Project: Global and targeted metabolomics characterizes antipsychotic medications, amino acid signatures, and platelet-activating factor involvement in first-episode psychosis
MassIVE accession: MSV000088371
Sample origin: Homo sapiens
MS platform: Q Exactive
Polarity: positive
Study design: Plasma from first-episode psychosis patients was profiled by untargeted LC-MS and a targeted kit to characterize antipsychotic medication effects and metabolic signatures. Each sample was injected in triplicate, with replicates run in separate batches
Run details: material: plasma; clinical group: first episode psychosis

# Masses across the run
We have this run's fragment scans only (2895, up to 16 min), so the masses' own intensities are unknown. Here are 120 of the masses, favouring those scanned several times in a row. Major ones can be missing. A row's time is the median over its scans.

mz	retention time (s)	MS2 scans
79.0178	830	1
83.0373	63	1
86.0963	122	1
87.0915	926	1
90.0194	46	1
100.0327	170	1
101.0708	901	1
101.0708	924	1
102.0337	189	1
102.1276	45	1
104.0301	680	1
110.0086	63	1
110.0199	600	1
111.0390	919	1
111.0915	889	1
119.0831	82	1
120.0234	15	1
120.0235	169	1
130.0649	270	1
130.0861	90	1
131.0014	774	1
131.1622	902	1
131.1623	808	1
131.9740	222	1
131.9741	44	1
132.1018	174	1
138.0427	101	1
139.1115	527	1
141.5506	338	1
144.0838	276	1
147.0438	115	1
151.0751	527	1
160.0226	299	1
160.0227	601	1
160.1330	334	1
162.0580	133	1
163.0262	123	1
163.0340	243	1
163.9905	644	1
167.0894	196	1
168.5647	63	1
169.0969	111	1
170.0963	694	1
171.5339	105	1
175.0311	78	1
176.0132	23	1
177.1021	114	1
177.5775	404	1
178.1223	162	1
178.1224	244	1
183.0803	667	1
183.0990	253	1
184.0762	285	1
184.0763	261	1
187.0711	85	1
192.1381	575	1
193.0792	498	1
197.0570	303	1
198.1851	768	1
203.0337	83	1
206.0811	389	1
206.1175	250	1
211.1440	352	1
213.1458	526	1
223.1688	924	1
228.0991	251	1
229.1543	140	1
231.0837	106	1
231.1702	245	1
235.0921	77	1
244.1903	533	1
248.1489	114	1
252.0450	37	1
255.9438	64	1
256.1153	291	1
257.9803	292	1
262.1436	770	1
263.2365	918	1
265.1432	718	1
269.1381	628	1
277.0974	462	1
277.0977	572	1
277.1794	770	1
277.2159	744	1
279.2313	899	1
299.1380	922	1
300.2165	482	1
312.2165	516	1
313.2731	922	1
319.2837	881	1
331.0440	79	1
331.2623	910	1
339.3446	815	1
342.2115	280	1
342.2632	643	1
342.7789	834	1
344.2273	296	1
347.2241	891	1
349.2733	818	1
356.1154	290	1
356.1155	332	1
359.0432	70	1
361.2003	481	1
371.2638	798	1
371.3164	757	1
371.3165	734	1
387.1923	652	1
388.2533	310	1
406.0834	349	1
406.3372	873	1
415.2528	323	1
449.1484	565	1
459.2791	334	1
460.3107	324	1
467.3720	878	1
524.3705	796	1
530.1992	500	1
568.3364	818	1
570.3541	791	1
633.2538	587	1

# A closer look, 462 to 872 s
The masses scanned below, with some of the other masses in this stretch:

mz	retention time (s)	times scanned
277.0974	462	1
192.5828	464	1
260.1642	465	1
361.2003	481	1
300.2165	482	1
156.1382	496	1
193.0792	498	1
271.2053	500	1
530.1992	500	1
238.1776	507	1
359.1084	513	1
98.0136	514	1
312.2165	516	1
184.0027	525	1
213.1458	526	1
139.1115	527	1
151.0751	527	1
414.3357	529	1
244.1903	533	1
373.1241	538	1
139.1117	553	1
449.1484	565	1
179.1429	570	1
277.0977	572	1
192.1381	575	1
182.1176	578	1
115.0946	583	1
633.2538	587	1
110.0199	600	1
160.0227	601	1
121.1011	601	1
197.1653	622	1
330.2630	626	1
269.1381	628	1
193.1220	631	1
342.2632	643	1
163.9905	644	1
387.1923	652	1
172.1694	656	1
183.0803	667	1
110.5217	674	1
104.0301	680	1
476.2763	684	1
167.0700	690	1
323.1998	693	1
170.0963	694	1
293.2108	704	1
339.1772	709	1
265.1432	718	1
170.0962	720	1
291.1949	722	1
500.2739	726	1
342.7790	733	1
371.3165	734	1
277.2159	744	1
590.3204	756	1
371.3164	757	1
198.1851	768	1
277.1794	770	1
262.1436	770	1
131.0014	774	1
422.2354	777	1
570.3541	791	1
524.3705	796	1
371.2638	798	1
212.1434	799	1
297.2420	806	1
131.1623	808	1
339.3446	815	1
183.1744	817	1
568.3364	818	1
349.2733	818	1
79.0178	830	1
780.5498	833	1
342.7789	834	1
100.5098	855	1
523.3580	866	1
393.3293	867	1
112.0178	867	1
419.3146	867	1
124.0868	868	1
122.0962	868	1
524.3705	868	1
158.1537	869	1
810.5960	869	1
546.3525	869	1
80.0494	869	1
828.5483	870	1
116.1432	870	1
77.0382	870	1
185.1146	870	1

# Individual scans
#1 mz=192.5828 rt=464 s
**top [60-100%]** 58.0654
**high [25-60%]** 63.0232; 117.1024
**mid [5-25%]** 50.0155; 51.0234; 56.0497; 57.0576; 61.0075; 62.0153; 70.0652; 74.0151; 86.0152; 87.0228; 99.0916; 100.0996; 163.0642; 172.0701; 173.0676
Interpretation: Unassigned.

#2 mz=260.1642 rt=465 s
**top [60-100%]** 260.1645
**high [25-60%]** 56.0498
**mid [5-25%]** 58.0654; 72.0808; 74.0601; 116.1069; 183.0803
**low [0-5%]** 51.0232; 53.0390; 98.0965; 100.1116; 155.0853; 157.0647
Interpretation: Ion C16H22NO2+, likely [M+H]+ of C16H21NO2; structure open. (p = 0.97). Likely class: Naphthalenes.
Peak formulas, by exact mass: 51.0232: C4H3+; 53.0390: C4H5+; 56.0498: C3H6N+; 58.0654: C3H8N+; 72.0808: C4H10N+; 74.0601: C3H8NO+; 98.0965: C6H12N+; 100.1116: C6H14N+; 116.1069: C6H14NO+; 155.0853: C12H11+; 157.0647: C11H9O+; 183.0803: C13H11O+; 260.1645: C16H22NO2+ precursor

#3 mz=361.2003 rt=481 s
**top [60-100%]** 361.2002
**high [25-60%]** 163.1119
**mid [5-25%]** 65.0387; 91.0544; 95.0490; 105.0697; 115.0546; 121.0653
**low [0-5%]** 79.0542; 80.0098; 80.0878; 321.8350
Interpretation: Ion formula C21H29O5+; adduct and structure open. (p = 1.00).
Peak formulas, by exact mass: 65.0387: C5H5+; 79.0542: C6H7+; 91.0544: C7H7+; 95.0490: C6H7O+; 105.0697: C8H9+; 115.0546: C9H7+; 121.0653: C8H9O+; 163.1119: C11H15O+; 361.2002: C21H29O5+ precursor

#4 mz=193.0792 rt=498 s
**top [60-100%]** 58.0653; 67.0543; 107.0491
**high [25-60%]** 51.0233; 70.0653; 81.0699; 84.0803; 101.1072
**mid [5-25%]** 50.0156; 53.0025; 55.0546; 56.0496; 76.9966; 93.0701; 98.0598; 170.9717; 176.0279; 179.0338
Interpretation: Low-mass fragments fit 93.0701 C7H9+, 81.0699 C6H9+, 67.0543 C5H7+, 56.0496 C3H6N+, 55.0546 C4H7+, 51.0233 C4H3+.

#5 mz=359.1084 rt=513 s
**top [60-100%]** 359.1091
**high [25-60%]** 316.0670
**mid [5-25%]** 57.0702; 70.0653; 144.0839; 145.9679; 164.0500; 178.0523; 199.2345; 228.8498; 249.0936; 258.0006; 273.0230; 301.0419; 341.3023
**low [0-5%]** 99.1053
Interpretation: Ion C18H20ClN4S+, likely [M+H]+ of C18H19ClN4S; structure open. (p = 0.76).
Peak formulas, by exact mass: 57.0702: C4H9+; 70.0653: C4H8N+; 144.0839: C7H14NS+; 258.0006: C13H7ClN2S+•; 316.0670: C16H15ClN3S+; 359.1091: C18H20ClN4S+ precursor

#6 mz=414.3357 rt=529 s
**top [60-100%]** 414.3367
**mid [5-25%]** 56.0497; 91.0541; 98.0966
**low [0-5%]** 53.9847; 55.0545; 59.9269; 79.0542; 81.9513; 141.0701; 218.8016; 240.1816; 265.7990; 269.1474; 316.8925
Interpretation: Ion formula C27H44NO2+; adduct and structure open. (p = 0.94).
Possible structures for C27H43NO2 [M+H]+ (probability): Ebeiedinone, CC1CCC2C(C)C3CCC4C(CC5C4CC(=O)C4CC(O)CCC45C)C3CN2C1 (29%); something else (71%)
Peak formulas, by exact mass: 55.0545: C4H7+; 56.0497: C3H6N+; 79.0542: C6H7+; 91.0541: C7H7+; 98.0966: C6H12N+; 141.0701: C11H9+; 414.3367: C27H44NO2+ precursor

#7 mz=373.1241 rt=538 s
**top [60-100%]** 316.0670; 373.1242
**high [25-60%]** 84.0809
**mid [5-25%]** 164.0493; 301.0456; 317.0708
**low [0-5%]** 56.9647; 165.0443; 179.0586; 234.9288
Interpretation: Ion C19H22ClN4S+, likely [M+H]+ of C19H21ClN4S; structure open. (p = 0.97).
Peak formulas, by exact mass: 84.0809: C5H10N+; 316.0670: C16H15ClN3S+; 373.1242: C19H22ClN4S+ precursor

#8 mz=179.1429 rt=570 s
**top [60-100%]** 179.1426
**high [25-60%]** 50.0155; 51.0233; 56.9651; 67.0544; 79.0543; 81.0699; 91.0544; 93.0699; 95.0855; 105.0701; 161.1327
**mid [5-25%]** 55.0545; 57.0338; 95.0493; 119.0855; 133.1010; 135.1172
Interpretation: Ion formula C12H19O+; adduct and structure open. (p = 1.00).
Peak formulas, by exact mass: 50.0155: C4H2+•; 51.0233: C4H3+; 55.0545: C4H7+; 57.0338: C3H5O+; 67.0544: C5H7+; 79.0543: C6H7+; 81.0699: C6H9+; 91.0544: C7H7+; 93.0699: C7H9+; 95.0493: C6H7O+; 95.0855: C7H11+; 105.0701: C8H9+; 119.0855: C9H11+; 133.1010: C10H13+; 135.1172: C10H15+; 161.1327: C12H17+; 179.1426: C12H19O+ precursor

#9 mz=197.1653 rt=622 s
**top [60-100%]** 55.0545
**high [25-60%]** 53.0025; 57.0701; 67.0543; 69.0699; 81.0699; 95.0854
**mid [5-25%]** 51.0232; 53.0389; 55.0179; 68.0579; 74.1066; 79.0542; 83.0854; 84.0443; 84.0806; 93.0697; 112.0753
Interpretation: Ion formula probably C11H21N2O+. (p = 0.88).
Peak formulas, by exact mass: 51.0232: C4H3+; 53.0025: C3HO+; 53.0389: C4H5+; 55.0179: C3H3O+; 55.0545: C4H7+; 57.0701: C4H9+; 67.0543: C5H7+; 69.0699: C5H9+; 79.0542: C6H7+; 81.0699: C6H9+; 83.0854: C6H11+; 84.0443: C4H6NO+; 84.0806: C5H10N+; 93.0697: C7H9+; 95.0854: C7H11+; 112.0753: C6H10NO+

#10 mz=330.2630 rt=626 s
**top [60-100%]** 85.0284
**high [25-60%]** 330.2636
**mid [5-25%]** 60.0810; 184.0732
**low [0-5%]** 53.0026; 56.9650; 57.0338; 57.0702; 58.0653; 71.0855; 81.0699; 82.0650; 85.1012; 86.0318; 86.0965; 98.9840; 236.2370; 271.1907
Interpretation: Lipid: CAR 11:0 (C18H35NO4, [M+H]+).
Peak formulas, by exact mass: 57.0702: C4H9+; 60.0810: C3H10N+; 71.0855: C5H11+; 85.0284: C4H5O2+; 271.1907: C15H27O4+; 330.2636: C18H36NO4+ precursor

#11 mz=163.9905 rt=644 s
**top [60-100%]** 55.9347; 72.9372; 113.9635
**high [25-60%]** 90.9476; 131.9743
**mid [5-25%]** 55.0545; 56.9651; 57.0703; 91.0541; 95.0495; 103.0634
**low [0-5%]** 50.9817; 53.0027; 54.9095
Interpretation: Likely inorganic or metal-containing ion. (p = 0.80)

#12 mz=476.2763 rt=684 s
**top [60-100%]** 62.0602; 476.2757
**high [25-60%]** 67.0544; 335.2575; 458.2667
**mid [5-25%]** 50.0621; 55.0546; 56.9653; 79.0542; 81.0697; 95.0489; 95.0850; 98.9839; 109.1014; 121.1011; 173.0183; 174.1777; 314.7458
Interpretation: [M+H]+ of LPE 18:3, C23H42NO7P (rule-based lipid annotation). The chain is known only by its carbons and double bonds.
Peak formulas, by exact mass: 55.0546: C4H7+; 62.0602: C2H8NO+; 67.0544: C5H7+; 79.0542: C6H7+; 81.0697: C6H9+; 95.0489: C6H7O+; 95.0850: C7H11+; 98.9839: H4O4P+; 109.1014: C8H13+; 121.1011: C9H13+; 335.2575: C21H35O3+; 458.2667: C23H41NO6P+; 476.2757: C23H43NO7P+ precursor

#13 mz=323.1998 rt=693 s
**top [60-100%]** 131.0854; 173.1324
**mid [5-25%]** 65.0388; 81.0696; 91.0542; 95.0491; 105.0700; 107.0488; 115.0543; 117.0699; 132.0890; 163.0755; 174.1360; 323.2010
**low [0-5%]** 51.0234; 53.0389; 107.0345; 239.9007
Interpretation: Ion formula C22H27O2+; adduct and structure open. (p = 0.99).
Peak formulas, by exact mass: 51.0234: C4H3+; 53.0389: C4H5+; 65.0388: C5H5+; 81.0696: C6H9+; 91.0542: C7H7+; 95.0491: C6H7O+; 105.0700: C8H9+; 107.0488: C7H7O+; 115.0543: C9H7+; 117.0699: C9H9+; 131.0854: C10H11+; 163.0755: C10H11O2+; 173.1324: C13H17+; 323.2010: C22H27O2+ precursor

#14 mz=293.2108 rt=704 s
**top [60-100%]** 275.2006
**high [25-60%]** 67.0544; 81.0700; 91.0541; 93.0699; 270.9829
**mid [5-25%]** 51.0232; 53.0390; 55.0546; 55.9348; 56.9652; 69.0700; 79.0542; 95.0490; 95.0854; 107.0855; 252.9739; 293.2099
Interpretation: Ion formula C18H29O3+; adduct and structure open. (p = 1.00).
Possible structures for C18H28O3 [M+H]+ (probability): FA 18:4+1O, CCC=CCC1C(=O)C=CC1CCCCCCCC(=O)O (10%); 10-OPDA, CCC=CCC1C=CC(=O)C1CCCCCCCC(=O)O (3%); something else (87%)
Peak formulas, by exact mass: 51.0232: C4H3+; 53.0390: C4H5+; 55.0546: C4H7+; 67.0544: C5H7+; 69.0700: C5H9+; 79.0542: C6H7+; 81.0700: C6H9+; 91.0541: C7H7+; 93.0699: C7H9+; 95.0490: C6H7O+; 95.0854: C7H11+; 107.0855: C8H11+; 275.2006: C18H27O2+; 293.2099: C18H29O3+ precursor

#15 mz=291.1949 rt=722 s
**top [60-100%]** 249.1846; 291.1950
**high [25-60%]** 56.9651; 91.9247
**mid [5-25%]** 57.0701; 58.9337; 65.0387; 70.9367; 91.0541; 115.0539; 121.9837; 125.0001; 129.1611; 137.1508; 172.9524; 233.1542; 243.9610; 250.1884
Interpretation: Ion formula probably C18H27O3+. (p = 0.79).
Peak formulas, by exact mass: 57.0701: C4H9+; 65.0387: C5H5+; 91.0541: C7H7+; 115.0539: C9H7+; 233.1542: C15H21O2+; 249.1846: C16H25O2+; 291.1950: C18H27O3+ precursor

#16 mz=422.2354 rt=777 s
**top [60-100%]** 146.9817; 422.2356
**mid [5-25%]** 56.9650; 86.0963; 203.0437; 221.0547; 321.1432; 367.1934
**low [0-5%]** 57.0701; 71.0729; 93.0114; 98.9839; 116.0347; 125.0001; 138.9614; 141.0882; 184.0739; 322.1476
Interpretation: Low-mass fragments fit 86.0963 C5H12N+, 57.0701 C4H9+.

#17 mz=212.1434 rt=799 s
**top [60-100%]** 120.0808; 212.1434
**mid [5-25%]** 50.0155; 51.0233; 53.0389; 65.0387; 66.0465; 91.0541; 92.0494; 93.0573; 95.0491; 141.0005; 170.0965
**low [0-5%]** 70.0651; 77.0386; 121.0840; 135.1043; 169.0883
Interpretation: Ion formula C15H18N+; adduct and structure open. (p = 0.99). Likely class: Benzene and substituted derivatives.
Peak formulas, by exact mass: 50.0155: C4H2+•; 51.0233: C4H3+; 53.0389: C4H5+; 65.0387: C5H5+; 70.0651: C4H8N+; 77.0386: C6H5+; 91.0541: C7H7+; 92.0494: C6H6N+; 93.0573: C6H7N+•; 120.0808: C8H10N+; 170.0965: C12H12N+; 212.1434: C15H18N+ precursor

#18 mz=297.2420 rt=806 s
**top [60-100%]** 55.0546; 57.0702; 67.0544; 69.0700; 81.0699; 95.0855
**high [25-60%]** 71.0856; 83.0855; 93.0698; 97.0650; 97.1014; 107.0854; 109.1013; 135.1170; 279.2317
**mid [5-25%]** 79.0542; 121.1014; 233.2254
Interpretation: Tentatively the lipid FA 18:1;O2 (C18H34O4, [M+H-H2O]+). (p = 0.52).
Peak formulas, by exact mass: 55.0546: C4H7+; 57.0702: C4H9+; 67.0544: C5H7+; 69.0700: C5H9+; 71.0856: C5H11+; 79.0542: C6H7+; 81.0699: C6H9+; 83.0855: C6H11+; 93.0698: C7H9+; 95.0855: C7H11+; 97.0650: C6H9O+; 97.1014: C7H13+; 107.0854: C8H11+; 109.1013: C8H13+; 121.1014: C9H13+; 135.1170: C10H15+; 233.2254: C17H29+; 279.2317: C18H31O2+

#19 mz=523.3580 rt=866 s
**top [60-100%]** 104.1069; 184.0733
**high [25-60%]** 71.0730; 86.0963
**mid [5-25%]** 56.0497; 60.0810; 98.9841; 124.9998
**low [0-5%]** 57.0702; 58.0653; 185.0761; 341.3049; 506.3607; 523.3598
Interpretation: Ion formula C26H53NO7P+; adduct and structure open. What was isolated is the M+1 isotope of that ion. (p = 0.94)

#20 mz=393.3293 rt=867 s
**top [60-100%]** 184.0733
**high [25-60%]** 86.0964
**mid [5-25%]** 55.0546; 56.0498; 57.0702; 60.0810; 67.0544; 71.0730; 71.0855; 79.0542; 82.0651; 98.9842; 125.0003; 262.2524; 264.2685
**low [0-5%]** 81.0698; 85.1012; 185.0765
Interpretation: Low-mass fragments fit 86.0964 C5H12N+, 82.0651 C5H8N+, 79.0542 C6H7+, 71.0855 C5H11+, 67.0544 C5H7+, 60.0810 C3H10N+, 57.0702 C4H9+, 56.0498 C3H6N+, 55.0546 C4H7+.

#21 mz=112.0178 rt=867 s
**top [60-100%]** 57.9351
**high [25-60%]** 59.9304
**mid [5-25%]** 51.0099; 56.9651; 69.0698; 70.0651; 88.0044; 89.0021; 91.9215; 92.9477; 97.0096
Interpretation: No confident match or formula.

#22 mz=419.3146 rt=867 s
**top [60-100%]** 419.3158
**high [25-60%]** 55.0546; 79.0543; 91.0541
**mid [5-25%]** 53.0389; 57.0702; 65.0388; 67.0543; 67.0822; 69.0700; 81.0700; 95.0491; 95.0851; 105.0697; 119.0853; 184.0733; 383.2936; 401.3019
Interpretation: Ion formula C26H43O4+; adduct and structure open. (p = 0.99).
Peak formulas, by exact mass: 53.0389: C4H5+; 55.0546: C4H7+; 57.0702: C4H9+; 65.0388: C5H5+; 67.0543: C5H7+; 69.0700: C5H9+; 79.0543: C6H7+; 81.0700: C6H9+; 91.0541: C7H7+; 95.0491: C6H7O+; 95.0851: C7H11+; 105.0697: C8H9+; 119.0853: C9H11+; 383.2936: C26H39O2+; 419.3158: C26H43O4+ precursor

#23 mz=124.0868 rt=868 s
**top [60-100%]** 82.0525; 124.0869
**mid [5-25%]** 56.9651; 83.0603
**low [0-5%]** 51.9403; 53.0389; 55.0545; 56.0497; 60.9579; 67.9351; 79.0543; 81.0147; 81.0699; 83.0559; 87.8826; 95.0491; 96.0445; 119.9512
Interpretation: Ion C6H10N3+, likely [M+H]+ of C6H9N3; structure open. A better scan would help confirm this. (p = 0.91).
Possible structures for C6H9N3 [M+H]+ (probability): benzene-1,3,5-triamine, Nc1cc(N)cc(N)c1 (41%); N-(2H-pyrimidin-1-yl)ethanimine, CC=NN1C=CC=NC1 (6%); 1,5,6,7-tetrahydrotriazolo[1,5-a]pyridine, C1=NNN2CCCC=C12 (5%); something else (48%)
Peak formulas, by exact mass: 56.0497: C3H6N+; 83.0603: C4H7N2+; 124.0869: C6H10N3+ precursor

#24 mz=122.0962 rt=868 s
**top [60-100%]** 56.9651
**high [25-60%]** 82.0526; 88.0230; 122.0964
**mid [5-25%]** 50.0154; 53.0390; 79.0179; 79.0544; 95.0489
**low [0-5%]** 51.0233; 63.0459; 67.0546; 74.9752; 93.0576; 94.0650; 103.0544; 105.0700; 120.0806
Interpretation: Ion formula C8H12N+; adduct and structure open. Some main peaks are unassigned, so the spectrum may be mixed.

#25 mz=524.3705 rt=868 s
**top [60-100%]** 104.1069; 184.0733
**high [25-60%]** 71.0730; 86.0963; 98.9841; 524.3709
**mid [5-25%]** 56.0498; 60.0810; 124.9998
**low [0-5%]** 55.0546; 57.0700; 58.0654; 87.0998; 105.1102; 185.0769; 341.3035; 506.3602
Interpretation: [M+H]+ of LPC 18:0, C26H54NO7P (rule-based lipid annotation).
Peak formulas, by exact mass: 56.0498: C3H6N+; 58.0654: C3H8N+; 60.0810: C3H10N+; 86.0963: C5H12N+; 98.9841: H4O4P+; 104.1069: C5H14NO+; 124.9998: C2H6O4P+; 184.0733: C5H15NO4P+; 524.3709: C26H55NO7P+ precursor

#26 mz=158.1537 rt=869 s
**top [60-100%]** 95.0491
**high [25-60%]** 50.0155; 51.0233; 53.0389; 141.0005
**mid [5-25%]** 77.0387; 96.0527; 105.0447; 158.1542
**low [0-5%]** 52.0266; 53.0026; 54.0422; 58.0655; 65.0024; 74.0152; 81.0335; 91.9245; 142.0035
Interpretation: No annotation.

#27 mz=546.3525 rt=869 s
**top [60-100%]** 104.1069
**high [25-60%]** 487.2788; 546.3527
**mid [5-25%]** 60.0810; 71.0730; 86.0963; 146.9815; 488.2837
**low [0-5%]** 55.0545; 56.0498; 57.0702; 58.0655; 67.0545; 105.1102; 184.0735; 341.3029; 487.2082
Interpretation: Comes out with scan 25, and the two masses fit one molecule, C26H54NO7P, as [M+H]+ there and [M+Na]+ here. That would make the ion C26H54NNaO7P+.
Peak formulas, by exact mass: 60.0810: C3H10N+; 86.0963: C5H12N+; 104.1069: C5H14NO+; 146.9815: C2H5NaO4P+; 487.2788: C23H45NaO7P+; 546.3527: C26H54NNaO7P+ precursor

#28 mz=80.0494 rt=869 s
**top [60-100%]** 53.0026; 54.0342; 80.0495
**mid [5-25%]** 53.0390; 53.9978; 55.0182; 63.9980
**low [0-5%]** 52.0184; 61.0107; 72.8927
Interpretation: Ion formula C5H6N+; adduct and structure open.

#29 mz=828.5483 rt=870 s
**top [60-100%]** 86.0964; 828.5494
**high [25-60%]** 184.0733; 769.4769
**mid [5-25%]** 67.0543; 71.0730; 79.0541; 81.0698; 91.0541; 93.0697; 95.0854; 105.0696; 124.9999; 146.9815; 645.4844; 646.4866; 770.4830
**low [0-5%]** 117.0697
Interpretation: Ion C46H80NNaO8P+, likely [M+Na]+ of C46H80NO8P; structure open. (p = 0.84).
Peak formulas, by exact mass: 67.0543: C5H7+; 79.0541: C6H7+; 81.0698: C6H9+; 86.0964: C5H12N+; 91.0541: C7H7+; 93.0697: C7H9+; 95.0854: C7H11+; 105.0696: C8H9+; 117.0697: C9H9+; 146.9815: C2H5NaO4P+; 769.4769: C43H71NaO8P+; 828.5494: C46H80NNaO8P+ precursor

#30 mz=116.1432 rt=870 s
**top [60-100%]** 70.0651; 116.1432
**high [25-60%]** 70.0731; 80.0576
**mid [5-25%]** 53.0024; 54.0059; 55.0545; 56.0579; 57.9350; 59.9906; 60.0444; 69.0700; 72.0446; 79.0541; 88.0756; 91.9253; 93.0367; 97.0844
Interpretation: No confident match or formula.

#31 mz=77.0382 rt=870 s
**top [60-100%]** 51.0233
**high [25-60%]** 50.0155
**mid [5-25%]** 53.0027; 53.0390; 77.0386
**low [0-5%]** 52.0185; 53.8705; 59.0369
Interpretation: [M+H-H2O]+ of C6H6O; best candidate, uncertain: Phenol, Oc1ccccc1. (p = 0.67).
Possible structures for C6H6O [M+H-H2O]+ (probability): Phenol, Oc1ccccc1 (67%); something else (33%)
Peak formulas, by exact mass: 50.0155: C4H2+•; 51.0233: C4H3+; 77.0386: C6H5+ precursor

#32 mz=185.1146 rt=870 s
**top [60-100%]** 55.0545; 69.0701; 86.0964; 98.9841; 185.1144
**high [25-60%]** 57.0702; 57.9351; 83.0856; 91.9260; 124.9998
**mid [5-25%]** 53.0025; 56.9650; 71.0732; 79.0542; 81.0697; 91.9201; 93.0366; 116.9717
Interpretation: Low-mass fragments fit 57.0702 C4H9+.

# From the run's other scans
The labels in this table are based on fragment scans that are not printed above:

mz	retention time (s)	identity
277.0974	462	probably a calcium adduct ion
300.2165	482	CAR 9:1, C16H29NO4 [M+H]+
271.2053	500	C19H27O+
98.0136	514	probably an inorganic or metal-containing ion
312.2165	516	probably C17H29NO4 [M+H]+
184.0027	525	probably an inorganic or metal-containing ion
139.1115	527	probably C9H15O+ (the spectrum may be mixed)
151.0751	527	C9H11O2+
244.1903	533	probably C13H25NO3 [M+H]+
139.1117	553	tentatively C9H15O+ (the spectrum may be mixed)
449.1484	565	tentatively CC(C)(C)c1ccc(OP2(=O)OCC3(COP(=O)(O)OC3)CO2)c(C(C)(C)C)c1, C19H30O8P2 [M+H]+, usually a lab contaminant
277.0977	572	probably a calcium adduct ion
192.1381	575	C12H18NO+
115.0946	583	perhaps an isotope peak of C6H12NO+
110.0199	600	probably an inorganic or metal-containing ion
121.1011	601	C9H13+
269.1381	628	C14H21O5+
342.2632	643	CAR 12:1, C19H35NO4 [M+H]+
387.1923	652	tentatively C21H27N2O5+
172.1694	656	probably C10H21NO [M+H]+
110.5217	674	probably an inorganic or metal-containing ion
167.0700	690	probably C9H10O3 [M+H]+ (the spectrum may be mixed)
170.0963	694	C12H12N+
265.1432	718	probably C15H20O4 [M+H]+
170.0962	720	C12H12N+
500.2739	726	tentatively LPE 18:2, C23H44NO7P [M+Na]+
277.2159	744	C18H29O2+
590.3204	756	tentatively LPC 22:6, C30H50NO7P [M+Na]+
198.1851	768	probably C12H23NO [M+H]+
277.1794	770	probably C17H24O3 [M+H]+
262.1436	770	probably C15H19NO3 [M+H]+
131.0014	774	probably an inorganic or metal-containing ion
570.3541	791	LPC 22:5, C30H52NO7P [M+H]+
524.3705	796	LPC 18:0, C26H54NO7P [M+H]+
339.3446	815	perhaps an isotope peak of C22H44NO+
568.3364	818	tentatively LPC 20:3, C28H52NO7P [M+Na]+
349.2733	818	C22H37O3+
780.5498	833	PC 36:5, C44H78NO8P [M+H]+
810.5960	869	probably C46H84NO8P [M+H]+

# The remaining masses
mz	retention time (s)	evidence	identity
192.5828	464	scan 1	unknown
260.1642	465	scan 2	probably C16H21NO2 [M+H]+
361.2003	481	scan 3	C21H29O5+
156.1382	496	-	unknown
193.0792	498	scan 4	unknown
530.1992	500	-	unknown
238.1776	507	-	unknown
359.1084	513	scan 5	probably C18H19ClN4S [M+H]+
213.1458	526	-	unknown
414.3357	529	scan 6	C27H44NO2+
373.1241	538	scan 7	probably C19H21ClN4S [M+H]+
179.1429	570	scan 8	C12H19O+
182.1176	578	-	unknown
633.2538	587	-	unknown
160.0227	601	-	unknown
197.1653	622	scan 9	tentatively C11H21N2O+
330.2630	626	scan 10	CAR 11:0, C18H35NO4 [M+H]+
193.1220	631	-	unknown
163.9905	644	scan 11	probably an inorganic or metal-containing ion
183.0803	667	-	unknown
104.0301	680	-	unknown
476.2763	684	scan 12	LPE 18:3, C23H42NO7P [M+H]+
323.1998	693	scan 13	C22H27O2+
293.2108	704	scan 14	C18H29O3+
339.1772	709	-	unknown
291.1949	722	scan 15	tentatively C18H27O3+
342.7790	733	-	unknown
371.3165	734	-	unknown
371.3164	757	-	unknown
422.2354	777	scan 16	unknown
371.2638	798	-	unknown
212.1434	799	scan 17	C15H18N+
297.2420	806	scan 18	tentatively FA 18:1;O2, C18H34O4 [M+H-H2O]+
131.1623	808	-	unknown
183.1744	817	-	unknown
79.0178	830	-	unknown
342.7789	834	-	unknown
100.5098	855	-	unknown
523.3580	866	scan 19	perhaps an isotope peak of C26H53NO7P+
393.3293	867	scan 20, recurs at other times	unknown (perhaps background, or a peak's tail)
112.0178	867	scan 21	unknown
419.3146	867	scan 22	C26H43O4+
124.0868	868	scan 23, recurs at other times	probably C6H9N3 [M+H]+ (perhaps background, or a peak's tail)
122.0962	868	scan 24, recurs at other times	probably C8H12N+ (the spectrum may be mixed) (perhaps background, or a peak's tail)
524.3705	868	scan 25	LPC 18:0, C26H54NO7P [M+H]+
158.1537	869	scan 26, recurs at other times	unknown (perhaps background, or a peak's tail)
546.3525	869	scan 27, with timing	probably [M+Na]+ of the molecule that gives 524.3705 (LPC 18:0)
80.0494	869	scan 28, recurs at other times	probably C5H6N+ (perhaps background, or a peak's tail)
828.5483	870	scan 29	probably C46H80NO8P [M+Na]+
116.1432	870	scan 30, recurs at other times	unknown (perhaps background, or a peak's tail)
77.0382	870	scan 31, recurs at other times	tentatively Phenol, C6H6O [M+H-H2O]+ (perhaps background, or a peak's tail)
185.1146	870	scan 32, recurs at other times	unknown (perhaps background, or a peak's tail)

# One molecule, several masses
- At 868 s, 2 masses probably come from one molecule, LPC 18:0 (C26H54NO7P): 524.3705 [M+H]+ and 546.3525 [M+Na]+.